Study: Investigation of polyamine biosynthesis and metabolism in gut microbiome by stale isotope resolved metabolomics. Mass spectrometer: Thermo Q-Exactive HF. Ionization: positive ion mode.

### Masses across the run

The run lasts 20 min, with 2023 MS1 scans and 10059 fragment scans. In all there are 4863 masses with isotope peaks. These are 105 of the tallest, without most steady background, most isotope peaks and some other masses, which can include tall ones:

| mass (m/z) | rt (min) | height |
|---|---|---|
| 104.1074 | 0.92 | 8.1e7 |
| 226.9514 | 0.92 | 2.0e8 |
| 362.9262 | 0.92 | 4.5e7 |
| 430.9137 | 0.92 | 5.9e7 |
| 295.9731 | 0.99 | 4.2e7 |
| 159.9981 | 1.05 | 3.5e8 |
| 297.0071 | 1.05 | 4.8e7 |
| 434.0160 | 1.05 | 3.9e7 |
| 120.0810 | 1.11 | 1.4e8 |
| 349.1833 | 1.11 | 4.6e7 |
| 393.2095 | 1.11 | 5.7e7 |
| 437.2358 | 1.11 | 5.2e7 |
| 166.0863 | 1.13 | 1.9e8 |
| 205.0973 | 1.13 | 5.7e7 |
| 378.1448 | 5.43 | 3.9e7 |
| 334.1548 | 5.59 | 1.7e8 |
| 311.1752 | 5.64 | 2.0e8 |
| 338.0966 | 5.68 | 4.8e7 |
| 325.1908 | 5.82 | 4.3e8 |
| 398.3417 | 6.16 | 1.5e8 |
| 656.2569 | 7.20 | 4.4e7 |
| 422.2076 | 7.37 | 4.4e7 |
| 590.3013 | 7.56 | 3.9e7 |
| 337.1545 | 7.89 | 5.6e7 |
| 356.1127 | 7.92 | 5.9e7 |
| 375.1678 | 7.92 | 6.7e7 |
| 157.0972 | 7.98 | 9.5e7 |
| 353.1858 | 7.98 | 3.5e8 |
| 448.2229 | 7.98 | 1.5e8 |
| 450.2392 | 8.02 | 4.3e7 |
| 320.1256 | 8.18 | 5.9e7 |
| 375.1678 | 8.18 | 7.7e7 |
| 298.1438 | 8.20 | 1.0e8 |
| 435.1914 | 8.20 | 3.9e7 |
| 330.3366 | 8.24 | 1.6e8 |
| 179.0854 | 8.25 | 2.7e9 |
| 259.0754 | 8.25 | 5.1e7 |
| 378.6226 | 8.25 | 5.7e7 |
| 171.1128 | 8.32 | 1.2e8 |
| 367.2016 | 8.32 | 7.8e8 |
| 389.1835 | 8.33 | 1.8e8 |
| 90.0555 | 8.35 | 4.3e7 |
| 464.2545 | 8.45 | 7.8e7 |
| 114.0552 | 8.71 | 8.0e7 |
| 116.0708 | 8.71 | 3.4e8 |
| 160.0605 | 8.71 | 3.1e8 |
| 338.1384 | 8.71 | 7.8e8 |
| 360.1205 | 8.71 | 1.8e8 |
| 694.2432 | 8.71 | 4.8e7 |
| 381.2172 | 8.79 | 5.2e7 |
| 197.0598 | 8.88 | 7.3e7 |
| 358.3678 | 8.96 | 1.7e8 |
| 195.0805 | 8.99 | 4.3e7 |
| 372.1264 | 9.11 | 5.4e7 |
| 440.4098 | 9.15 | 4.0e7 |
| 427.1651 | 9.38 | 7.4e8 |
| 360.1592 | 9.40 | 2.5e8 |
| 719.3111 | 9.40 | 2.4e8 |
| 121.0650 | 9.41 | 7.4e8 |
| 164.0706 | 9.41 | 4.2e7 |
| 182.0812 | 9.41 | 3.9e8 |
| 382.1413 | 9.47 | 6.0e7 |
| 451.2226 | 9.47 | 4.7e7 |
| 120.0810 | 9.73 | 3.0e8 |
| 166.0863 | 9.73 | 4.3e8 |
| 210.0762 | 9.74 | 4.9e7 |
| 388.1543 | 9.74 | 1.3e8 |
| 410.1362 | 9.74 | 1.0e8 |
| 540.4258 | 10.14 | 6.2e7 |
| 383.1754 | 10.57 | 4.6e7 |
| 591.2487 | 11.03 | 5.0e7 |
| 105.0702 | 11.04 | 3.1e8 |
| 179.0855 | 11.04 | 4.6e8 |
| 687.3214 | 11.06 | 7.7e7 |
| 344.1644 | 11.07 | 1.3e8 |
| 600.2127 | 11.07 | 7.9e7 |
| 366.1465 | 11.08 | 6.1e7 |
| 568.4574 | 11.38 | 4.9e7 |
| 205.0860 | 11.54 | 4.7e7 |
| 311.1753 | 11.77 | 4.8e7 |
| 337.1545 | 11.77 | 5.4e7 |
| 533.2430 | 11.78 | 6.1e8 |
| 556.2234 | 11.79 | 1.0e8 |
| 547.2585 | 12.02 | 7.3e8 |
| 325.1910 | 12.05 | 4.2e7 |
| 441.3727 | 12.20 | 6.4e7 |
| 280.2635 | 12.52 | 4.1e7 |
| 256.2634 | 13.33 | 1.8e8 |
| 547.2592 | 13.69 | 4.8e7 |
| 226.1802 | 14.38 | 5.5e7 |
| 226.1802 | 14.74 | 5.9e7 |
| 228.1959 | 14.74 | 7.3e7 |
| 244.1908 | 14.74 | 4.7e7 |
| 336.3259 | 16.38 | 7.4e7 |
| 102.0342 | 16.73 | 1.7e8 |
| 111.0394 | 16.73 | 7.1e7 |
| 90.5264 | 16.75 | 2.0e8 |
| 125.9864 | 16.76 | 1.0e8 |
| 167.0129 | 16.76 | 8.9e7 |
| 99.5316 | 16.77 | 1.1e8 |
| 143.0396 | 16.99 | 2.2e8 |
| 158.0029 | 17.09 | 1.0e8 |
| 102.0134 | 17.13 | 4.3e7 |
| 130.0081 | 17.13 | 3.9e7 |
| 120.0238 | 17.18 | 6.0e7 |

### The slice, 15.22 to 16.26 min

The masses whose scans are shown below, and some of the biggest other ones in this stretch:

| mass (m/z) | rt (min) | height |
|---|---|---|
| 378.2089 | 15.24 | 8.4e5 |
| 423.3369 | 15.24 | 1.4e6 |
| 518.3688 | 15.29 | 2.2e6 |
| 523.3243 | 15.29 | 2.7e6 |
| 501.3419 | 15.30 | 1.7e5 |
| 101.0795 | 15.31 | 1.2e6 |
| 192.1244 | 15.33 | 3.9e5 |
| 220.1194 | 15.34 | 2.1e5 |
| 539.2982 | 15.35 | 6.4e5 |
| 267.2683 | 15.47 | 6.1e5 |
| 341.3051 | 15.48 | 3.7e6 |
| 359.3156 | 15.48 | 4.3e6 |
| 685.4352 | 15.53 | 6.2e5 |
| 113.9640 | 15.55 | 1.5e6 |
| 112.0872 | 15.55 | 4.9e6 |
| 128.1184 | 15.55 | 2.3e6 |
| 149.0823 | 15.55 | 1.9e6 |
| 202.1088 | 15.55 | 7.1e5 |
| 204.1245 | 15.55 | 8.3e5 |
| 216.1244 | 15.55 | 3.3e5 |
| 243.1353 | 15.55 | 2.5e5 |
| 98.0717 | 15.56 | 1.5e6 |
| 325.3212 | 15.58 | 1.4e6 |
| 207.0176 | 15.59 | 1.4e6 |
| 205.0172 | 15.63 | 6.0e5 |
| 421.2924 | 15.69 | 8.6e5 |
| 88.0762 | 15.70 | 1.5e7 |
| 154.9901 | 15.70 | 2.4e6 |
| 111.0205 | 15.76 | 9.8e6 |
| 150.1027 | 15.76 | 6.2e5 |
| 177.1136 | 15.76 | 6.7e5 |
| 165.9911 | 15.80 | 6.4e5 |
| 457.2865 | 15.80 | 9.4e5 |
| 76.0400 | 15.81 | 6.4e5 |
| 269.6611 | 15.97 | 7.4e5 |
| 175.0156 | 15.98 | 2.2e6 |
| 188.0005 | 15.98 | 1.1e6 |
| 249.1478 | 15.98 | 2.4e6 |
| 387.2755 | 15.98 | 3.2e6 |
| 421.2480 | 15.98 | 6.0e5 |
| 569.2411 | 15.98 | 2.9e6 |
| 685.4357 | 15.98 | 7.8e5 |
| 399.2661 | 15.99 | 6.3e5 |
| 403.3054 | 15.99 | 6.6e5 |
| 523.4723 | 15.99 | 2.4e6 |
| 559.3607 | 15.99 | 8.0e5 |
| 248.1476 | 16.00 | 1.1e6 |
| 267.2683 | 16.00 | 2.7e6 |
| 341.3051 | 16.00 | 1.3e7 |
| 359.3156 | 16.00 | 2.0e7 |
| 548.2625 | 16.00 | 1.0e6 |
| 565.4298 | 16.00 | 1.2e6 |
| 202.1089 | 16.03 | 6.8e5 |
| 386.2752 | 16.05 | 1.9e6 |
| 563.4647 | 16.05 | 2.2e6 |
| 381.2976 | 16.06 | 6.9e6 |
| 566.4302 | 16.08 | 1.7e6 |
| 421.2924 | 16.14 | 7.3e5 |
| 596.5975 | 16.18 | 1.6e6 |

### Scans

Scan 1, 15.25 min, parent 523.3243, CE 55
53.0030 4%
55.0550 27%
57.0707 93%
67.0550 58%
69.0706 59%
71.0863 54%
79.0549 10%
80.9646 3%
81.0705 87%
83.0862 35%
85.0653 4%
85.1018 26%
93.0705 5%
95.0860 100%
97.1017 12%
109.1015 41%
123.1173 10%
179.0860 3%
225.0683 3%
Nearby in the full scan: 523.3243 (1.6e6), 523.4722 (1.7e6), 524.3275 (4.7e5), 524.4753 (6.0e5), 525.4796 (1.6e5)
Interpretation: Tentatively 2,3-diacetyloxypropyl 9-acetyloxyoctadecanoate, CCCCCCCCCC(CCCCCCCC(=O)OCC(COC(C)=O)OC(C)=O)OC(C)=O or a related isomer (C27H48O8, [M+Na]+). Another ion of the same compound would help confirm this. The spectrum may be mixed.
Assigned peaks: 55.0550: C4H7+; 57.0707: C4H9+; 67.0550: C5H7+; 69.0706: C5H9+; 71.0863: C5H11+; 79.0549: C6H7+; 81.0705: C6H9+; 83.0862: C6H11+; 85.0653: C5H9O+; 85.1018: C6H13+; 93.0705: C7H9+; 95.0860: C7H11+; 97.1017: C7H13+; 109.1015: C8H13+; 123.1173: C9H15+

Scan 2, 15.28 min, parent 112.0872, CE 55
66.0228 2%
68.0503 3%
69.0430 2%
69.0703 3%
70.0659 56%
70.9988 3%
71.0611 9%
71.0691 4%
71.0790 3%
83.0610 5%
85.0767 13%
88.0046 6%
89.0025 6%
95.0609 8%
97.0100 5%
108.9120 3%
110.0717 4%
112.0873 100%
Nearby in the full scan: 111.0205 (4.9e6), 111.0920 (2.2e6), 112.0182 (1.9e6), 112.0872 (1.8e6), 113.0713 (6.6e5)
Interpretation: C5H10N3+; most likely C5H9N3 as [M+H]+. No structure assigned.
Assigned peaks: 68.0503: C4H6N+ (CH4N2 lost); 70.0659: C4H8N+ (CH2N2 lost); 71.0611: C3H7N2+ (C2H3N lost); 83.0610: C4H7N2+ (CH3N lost); 85.0767: C4H9N2+ (HCN lost); 95.0609: C5H7N2+ (NH3 lost); 112.0873: C5H10N3+ (precursor)

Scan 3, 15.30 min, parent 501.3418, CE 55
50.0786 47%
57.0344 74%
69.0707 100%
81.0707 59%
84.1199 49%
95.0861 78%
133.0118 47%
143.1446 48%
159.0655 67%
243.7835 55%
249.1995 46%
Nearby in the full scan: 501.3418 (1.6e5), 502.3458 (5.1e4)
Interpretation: Elutes with scan 1, and the two masses fit one molecule, C27H48O8, as [M+Na]+ there and [M+H]+ here. That would make the ion C27H49O8+.
Assigned peaks: 57.0344: C3H5O+; 69.0707: C5H9+; 81.0707: C6H9+; 95.0861: C7H11+; 159.0655: C7H11O4+

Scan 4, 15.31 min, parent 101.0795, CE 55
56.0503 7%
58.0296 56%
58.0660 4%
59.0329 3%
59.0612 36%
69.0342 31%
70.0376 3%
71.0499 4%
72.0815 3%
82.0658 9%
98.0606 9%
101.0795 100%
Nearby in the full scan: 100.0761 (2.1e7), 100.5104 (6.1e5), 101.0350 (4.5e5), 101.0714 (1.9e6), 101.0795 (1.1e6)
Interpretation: Unknown. The spectrum may be mixed.

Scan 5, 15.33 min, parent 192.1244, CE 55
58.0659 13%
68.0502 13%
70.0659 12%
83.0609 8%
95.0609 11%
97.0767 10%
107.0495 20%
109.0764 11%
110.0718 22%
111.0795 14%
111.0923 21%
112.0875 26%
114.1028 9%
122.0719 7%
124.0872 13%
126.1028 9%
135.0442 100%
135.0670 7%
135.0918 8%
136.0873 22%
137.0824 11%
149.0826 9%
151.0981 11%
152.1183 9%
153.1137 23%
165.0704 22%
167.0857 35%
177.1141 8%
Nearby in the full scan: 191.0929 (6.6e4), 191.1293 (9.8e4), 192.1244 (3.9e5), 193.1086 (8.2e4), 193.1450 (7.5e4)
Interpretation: C9H14N5+; most likely C9H13N5 as [M+H]+. No structure assigned. A better scan would help confirm this.
Assigned peaks: 58.0659: C3H8N+; 68.0502: C4H6N+; 70.0659: C4H8N+; 83.0609: C4H7N2+; 95.0609: C5H7N2+ (C4H7N3 lost); 97.0767: C5H9N2+ (C4H5N3 lost); 109.0764: C6H9N2+ (C3H5N3 lost); 110.0718: C5H8N3+ (C4H6N2 lost); 111.0923: C6H11N2+ (C3H3N3 lost); 112.0875: C5H10N3+ (C4H4N2 lost); 114.1028: C5H12N3+ (C4H2N2 lost); 122.0719: C6H8N3+ (C3H6N2 lost); 124.0872: C6H10N3+ (C3H4N2 lost); 126.1028: C6H12N3+ (C3H2N2 lost); 135.0670: C6H7N4+ (C3H7N lost); 135.0918: C8H11N2+ (CH3N3 lost); 136.0873: C7H10N3+ (C2H4N2 lost); 137.0824: C6H9N4+ (C3H5N lost); 149.0826: C7H9N4+ (C2H5N lost); 151.0981: C7H11N4+ (C2H3N lost); 152.1183: C8H14N3+ (CN2 lost); 153.1137: C7H13N4+ (C2HN lost)

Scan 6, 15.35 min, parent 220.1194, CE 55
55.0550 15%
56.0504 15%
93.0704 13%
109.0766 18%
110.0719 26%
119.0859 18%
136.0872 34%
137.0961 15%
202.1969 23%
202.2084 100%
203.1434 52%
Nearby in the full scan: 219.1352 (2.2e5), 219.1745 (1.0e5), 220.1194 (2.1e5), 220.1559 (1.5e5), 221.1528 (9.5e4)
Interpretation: Tentative composition C10H14N5O+. Another ion of the same compound would help confirm this.

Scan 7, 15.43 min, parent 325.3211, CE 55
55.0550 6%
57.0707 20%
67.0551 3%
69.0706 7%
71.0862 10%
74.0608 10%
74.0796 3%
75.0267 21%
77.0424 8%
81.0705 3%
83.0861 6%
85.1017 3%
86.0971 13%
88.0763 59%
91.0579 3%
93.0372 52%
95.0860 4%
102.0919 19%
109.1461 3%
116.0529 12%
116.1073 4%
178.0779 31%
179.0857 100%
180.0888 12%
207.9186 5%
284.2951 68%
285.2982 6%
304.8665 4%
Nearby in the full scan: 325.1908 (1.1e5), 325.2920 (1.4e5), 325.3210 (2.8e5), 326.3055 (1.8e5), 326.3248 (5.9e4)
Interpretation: Small ions: 102.0919 C5H12NO+, 88.0763 C4H10NO+, 86.0971 C5H12N+, 83.0861 C6H11+, 74.0608 C3H8NO+, 71.0862 C5H11+.

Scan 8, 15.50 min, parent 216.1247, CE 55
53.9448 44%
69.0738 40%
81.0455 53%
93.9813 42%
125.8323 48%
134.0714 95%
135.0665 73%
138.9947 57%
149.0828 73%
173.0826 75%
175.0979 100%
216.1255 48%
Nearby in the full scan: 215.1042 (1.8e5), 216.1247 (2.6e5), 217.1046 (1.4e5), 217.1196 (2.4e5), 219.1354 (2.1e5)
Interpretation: Tentative composition C11H14N5+. Another ion of the same compound would help confirm this.
Assigned peaks: 81.0455: C4H5N2+; 134.0714: C7H8N3+ (C4H6N2 lost); 135.0665: C6H7N4+ (C5H7N lost); 149.0828: C7H9N4+ (C4H5N lost); 173.0826: C9H9N4+ (C2H5N lost); 175.0979: C9H11N4+ (C2H3N lost); 216.1255: C11H14N5+ (precursor)

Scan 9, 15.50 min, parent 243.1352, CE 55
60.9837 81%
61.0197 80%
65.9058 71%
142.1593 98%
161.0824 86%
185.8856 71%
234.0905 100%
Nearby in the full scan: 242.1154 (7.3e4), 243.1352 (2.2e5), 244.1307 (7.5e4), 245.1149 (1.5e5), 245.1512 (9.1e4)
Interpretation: Tentative composition C12H15N6+. Another ion of the same compound would help confirm this. Much of the strong signal is not assigned to this ion.

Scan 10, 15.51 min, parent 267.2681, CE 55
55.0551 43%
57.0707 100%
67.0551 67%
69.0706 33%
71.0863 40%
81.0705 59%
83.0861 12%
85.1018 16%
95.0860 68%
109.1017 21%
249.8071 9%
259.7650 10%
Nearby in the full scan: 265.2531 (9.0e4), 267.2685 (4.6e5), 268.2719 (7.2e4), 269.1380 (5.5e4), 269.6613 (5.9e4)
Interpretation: Composition C18H35O+; not identified further.
Assigned peaks: 55.0551: C4H7+; 57.0707: C4H9+; 67.0551: C5H7+; 69.0706: C5H9+; 71.0863: C5H11+; 81.0705: C6H9+; 83.0861: C6H11+; 85.1018: C6H13+; 95.0860: C7H11+; 109.1017: C8H13+

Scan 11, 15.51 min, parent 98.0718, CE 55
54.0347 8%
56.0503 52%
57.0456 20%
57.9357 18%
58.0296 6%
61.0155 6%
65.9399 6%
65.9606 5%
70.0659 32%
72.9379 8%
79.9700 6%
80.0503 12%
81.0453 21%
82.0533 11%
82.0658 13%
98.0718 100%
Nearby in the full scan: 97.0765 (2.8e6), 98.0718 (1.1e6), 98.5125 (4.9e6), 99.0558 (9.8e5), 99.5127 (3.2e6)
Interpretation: Neutral losses: NH3 to 81.0453. Small ions: 81.0453 C4H5N2+. The spectrum may be mixed.

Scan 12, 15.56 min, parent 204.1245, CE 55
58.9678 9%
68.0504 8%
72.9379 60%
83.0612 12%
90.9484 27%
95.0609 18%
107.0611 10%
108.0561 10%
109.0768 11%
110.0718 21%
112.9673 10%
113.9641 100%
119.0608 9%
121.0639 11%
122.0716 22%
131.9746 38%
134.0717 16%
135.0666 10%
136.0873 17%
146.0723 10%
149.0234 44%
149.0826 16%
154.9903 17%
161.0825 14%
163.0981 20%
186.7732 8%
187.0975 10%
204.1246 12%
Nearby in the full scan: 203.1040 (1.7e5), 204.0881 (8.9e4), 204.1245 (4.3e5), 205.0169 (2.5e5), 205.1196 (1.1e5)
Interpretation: Composition C10H14N5+; not identified further. Another ion of the same compound would help confirm this. Much of the strong signal is not assigned to this ion.

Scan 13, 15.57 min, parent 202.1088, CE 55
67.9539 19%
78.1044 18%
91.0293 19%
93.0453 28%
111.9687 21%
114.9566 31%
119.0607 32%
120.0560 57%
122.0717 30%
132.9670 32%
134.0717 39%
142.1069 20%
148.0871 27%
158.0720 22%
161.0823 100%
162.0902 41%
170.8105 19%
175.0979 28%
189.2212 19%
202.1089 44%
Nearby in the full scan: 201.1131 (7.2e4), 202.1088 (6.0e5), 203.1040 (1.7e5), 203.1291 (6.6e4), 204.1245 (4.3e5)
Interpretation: Tentative composition C10H12N5+.
Assigned peaks: 91.0293: C5H3N2+; 93.0453: C5H5N2+; 119.0607: C7H7N2+ (C3H5N3 lost); 120.0560: C6H6N3+ (C4H6N2 lost); 122.0717: C6H8N3+ (C4H4N2 lost); 134.0717: C7H8N3+ (C3H4N2 lost); 148.0871: C8H10N3+ (C2H2N2 lost); 158.0720: C9H8N3+ (CH4N2 lost); 161.0823: C8H9N4+ (C2H3N lost); 162.0902: C8H10N4+•; 175.0979: C9H11N4+ (HCN lost); 202.1089: C10H12N5+ (precursor)

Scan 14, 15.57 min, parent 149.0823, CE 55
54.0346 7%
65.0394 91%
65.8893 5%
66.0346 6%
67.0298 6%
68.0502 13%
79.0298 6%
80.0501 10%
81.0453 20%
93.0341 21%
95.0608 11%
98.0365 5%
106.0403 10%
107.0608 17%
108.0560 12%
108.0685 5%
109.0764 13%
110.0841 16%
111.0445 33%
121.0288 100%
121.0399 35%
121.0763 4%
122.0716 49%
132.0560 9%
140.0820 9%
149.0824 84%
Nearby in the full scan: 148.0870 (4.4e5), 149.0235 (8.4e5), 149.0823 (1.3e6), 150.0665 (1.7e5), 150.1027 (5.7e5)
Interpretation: C7H9N4+; most likely C7H8N4 as [M+H]+. No structure assigned.
Assigned peaks: 54.0346: C3H4N+ (C4H5N3 lost); 65.0394: C5H5+ (C2H4N4 lost); 66.0346: C4H4N+ (C3H5N3 lost); 67.0298: C3H3N2+ (C4H6N2 lost); 68.0502: C4H6N+ (C3H3N3 lost); 79.0298: C4H3N2+ (C3H6N2 lost); 80.0501: C5H6N+ (C2H3N3 lost); 81.0453: C4H5N2+ (C3H4N2 lost); 95.0608: C5H7N2+ (C2H2N2 lost); 106.0403: C5H4N3+ (C2H5N lost); 107.0608: C6H7N2+ (CH2N2 lost); 108.0560: C5H6N3+ (C2H3N lost); 109.0764: C6H9N2+ (CN2 lost); 122.0716: C6H8N3+ (HCN lost); 132.0560: C7H6N3+ (NH3 lost); 149.0824: C7H9N4+ (precursor)
Chance of each structure for C7H8N4 [M+H]+: 0.06 5,7-dimethyl-[1,2,4]triazolo[1,5-a]pyrimidine, Cc1cc(C)n2ncnc2n1; 0.06 (4,6-Dimethylpyrimidin-2-yl)cyanamide, Cc1cc(C)nc(NC#N)n1; 0.04 5,7-Dimethyl-[1,2,4]triazolo[4,3-a]pyrimidine, Cc1cc(C)n2cnnc2n1; 0.84 other

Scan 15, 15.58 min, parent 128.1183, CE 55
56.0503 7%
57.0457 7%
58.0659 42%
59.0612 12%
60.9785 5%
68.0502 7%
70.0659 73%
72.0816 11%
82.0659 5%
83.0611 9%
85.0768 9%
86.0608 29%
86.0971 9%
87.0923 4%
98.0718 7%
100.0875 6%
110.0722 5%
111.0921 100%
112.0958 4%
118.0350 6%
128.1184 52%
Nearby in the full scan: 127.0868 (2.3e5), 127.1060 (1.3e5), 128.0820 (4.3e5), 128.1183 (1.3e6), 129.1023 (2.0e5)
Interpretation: Composition C6H14N3+; not identified further.
Assigned peaks: 56.0503: C3H6N+ (C3H8N2 lost); 57.0457: C2H5N2+ (C4H9N lost); 58.0659: C3H8N+ (C3H6N2 lost); 59.0612: C2H7N2+ (C4H7N lost); 68.0502: C4H6N+ (C2H8N2 lost); 70.0659: C4H8N+ (C2H6N2 lost); 72.0816: C4H10N+ (C2H4N2 lost); 82.0659: C5H8N+ (CH6N2 lost); 83.0611: C4H7N2+ (C2H7N lost); 85.0768: C4H9N2+ (C2H5N lost); 86.0971: C5H12N+ (CH2N2 lost); 87.0923: C4H11N2+ (C2H3N lost); 98.0718: C4H8N3+ (C2H6 lost); 100.0875: C4H10N3+ (C2H4 lost); 111.0921: C6H11N2+ (NH3 lost); 128.1184: C6H14N3+ (precursor)
Chance of each structure for C6H13N3 [M+H]+: 0.05 3-(3-aminopropylamino)propanenitrile, N#CCCNCCCN; 0.05 (2-methyl-1,4,5,6-tetrahydropyrimidin-6-yl)methanamine, CC1=NCCC(CN)N1; 0.90 other

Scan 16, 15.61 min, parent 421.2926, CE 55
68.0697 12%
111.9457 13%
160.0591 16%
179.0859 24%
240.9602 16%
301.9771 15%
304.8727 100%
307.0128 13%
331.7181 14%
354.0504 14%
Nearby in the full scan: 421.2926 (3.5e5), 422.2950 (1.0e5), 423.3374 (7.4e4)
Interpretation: Tentative composition C23H42NaO5+. Another ion of the same compound would help confirm this. Much of the strong signal is not assigned to this ion.

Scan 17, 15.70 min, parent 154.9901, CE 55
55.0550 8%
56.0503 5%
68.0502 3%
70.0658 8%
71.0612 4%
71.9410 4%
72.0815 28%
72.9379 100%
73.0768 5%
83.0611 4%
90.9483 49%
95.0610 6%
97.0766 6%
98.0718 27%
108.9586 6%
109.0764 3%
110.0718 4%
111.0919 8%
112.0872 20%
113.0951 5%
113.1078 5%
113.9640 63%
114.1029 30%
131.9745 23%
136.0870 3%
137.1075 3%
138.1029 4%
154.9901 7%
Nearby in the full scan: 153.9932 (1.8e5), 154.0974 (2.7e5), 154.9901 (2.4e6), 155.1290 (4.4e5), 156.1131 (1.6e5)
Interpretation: Not annotated.

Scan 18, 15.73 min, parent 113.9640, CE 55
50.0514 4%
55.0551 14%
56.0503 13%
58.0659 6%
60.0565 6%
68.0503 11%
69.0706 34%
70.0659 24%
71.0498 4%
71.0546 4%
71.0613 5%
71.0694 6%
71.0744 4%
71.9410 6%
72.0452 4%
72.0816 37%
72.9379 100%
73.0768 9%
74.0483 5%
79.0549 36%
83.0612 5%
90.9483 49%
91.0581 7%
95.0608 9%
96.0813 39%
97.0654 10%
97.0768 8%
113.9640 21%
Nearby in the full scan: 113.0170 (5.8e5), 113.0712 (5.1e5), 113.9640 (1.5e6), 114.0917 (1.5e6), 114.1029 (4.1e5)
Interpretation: Unassigned. The spectrum may be mixed.

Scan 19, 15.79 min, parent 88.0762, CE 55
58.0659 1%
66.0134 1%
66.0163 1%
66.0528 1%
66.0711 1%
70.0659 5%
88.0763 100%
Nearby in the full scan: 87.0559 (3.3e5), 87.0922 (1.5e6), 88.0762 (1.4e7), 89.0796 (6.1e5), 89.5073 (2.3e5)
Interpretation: Neutral losses: H2O to 70.0659, CH2O to 58.0659.

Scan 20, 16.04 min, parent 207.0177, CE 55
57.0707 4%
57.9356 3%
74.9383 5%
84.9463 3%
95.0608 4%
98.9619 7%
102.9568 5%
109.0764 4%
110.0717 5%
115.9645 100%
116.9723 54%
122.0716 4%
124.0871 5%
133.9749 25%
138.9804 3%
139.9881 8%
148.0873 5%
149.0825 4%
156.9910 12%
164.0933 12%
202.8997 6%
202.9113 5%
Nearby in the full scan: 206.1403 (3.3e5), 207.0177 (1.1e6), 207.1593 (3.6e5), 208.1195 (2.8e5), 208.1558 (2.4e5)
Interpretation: Likely nickel adduct ion: NiC7H9N4+.

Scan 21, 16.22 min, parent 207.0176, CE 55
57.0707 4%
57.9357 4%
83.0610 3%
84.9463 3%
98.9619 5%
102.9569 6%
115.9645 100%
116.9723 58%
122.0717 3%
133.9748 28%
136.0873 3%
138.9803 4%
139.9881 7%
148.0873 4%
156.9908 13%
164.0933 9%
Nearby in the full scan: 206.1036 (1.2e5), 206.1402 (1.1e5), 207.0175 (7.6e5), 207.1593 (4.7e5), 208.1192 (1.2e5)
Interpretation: Likely nickel adduct ion: NiC7H9N4+.

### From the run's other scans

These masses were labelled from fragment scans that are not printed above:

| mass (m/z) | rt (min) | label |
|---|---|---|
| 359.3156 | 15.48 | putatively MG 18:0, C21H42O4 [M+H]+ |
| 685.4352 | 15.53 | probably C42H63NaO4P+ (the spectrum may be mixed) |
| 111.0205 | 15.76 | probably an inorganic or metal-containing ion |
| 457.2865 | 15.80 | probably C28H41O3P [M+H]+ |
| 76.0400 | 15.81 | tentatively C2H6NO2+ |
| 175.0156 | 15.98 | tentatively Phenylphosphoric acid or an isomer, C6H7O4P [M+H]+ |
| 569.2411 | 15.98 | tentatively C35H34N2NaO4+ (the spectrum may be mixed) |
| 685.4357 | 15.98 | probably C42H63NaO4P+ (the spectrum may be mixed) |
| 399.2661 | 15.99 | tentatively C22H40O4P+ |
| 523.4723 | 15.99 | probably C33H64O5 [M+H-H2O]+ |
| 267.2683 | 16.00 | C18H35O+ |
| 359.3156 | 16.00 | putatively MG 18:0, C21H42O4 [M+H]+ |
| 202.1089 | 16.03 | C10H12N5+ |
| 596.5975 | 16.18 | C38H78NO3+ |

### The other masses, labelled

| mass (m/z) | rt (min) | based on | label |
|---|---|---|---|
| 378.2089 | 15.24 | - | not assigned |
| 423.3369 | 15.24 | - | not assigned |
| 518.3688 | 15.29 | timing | probably [M+NH4]+ of the molecule that gives 523.3243 (C27H48O8) |
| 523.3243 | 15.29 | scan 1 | tentatively 2,3-diacetyloxypropyl 9-acetyloxyoctadecanoate or an isomer, C27H48O8 [M+Na]+ (the spectrum may be mixed) |
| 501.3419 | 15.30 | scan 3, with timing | probably [M+H]+ of the molecule that gives 523.3243 (C27H48O8) |
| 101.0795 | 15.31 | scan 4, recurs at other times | not assigned (perhaps background, or a peak's tail) |
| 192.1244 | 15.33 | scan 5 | probably C9H13N5 [M+H]+ |
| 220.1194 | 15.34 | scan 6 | tentatively C10H14N5O+ |
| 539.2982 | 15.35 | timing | probably [M+K]+ of the molecule that gives 523.3243 (C27H48O8) |
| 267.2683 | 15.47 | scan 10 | C18H35O+ |
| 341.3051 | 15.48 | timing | probably [M+H-H2O]+ of the molecule that gives 359.3156 (putatively MG 18:0) |
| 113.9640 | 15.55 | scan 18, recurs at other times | not assigned (perhaps background, or a peak's tail) |
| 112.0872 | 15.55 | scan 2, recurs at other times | probably C5H9N3 [M+H]+ (perhaps background, or a peak's tail) |
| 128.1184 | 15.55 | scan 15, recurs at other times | C6H14N3+ (perhaps background, or a peak's tail) |
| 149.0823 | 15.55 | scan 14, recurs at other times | probably C7H8N4 [M+H]+ (perhaps background, or a peak's tail) |
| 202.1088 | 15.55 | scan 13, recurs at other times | tentatively C10H12N5+ (perhaps background, or a peak's tail) |
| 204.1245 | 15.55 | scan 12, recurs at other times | probably C10H14N5+ (the spectrum may be mixed) (perhaps background, or a peak's tail) |
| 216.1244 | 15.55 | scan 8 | tentatively C11H14N5+ |
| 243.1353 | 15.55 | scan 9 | tentatively C12H15N6+ (the spectrum may be mixed) |
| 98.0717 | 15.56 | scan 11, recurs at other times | not assigned (perhaps background, or a peak's tail) |
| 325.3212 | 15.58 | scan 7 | not assigned |
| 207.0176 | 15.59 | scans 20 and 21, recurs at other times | probably a nickel adduct ion (perhaps background, or a peak's tail) |
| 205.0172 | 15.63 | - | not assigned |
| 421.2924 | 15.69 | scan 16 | tentatively C23H42NaO5+ (the spectrum may be mixed) |
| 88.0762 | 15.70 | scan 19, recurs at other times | not assigned (perhaps background, or a peak's tail) |
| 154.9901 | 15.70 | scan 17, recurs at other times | not assigned (perhaps background, or a peak's tail) |
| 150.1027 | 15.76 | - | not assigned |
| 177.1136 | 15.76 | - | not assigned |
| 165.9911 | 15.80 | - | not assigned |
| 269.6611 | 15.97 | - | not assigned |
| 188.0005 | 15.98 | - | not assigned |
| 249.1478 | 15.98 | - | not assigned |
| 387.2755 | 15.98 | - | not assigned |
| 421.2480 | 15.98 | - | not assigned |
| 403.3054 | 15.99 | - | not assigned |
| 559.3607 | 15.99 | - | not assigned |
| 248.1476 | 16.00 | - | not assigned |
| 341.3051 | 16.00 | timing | probably [M+H-H2O]+ of the molecule that gives 359.3156 (putatively MG 18:0) |
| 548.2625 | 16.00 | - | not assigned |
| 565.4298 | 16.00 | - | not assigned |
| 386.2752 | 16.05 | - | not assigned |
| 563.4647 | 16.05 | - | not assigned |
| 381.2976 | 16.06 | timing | probably [M+Na]+ of the molecule that gives 359.3156 (putatively MG 18:0) |
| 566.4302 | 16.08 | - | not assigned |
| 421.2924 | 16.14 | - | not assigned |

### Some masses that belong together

- At 15.29 min, 4 masses probably come from one molecule, tentatively 2,3-diacetyloxypropyl 9-acetyloxyoctadecanoate or an isomer (C27H48O8): 523.3243 [M+Na]+, 501.3419 [M+H]+, 518.3688 [M+NH4]+ and 539.2982 [M+K]+.
- At 15.48 min, 2 masses probably come from one molecule, putatively MG 18:0 (C21H42O4): 359.3156 [M+H]+ and 341.3051 [M+H-H2O]+.
- At 16.00 min, 3 masses probably come from one molecule, putatively MG 18:0 (C21H42O4): 359.3156 [M+H]+, 381.2976 [M+Na]+ and 341.3051 [M+H-H2O]+.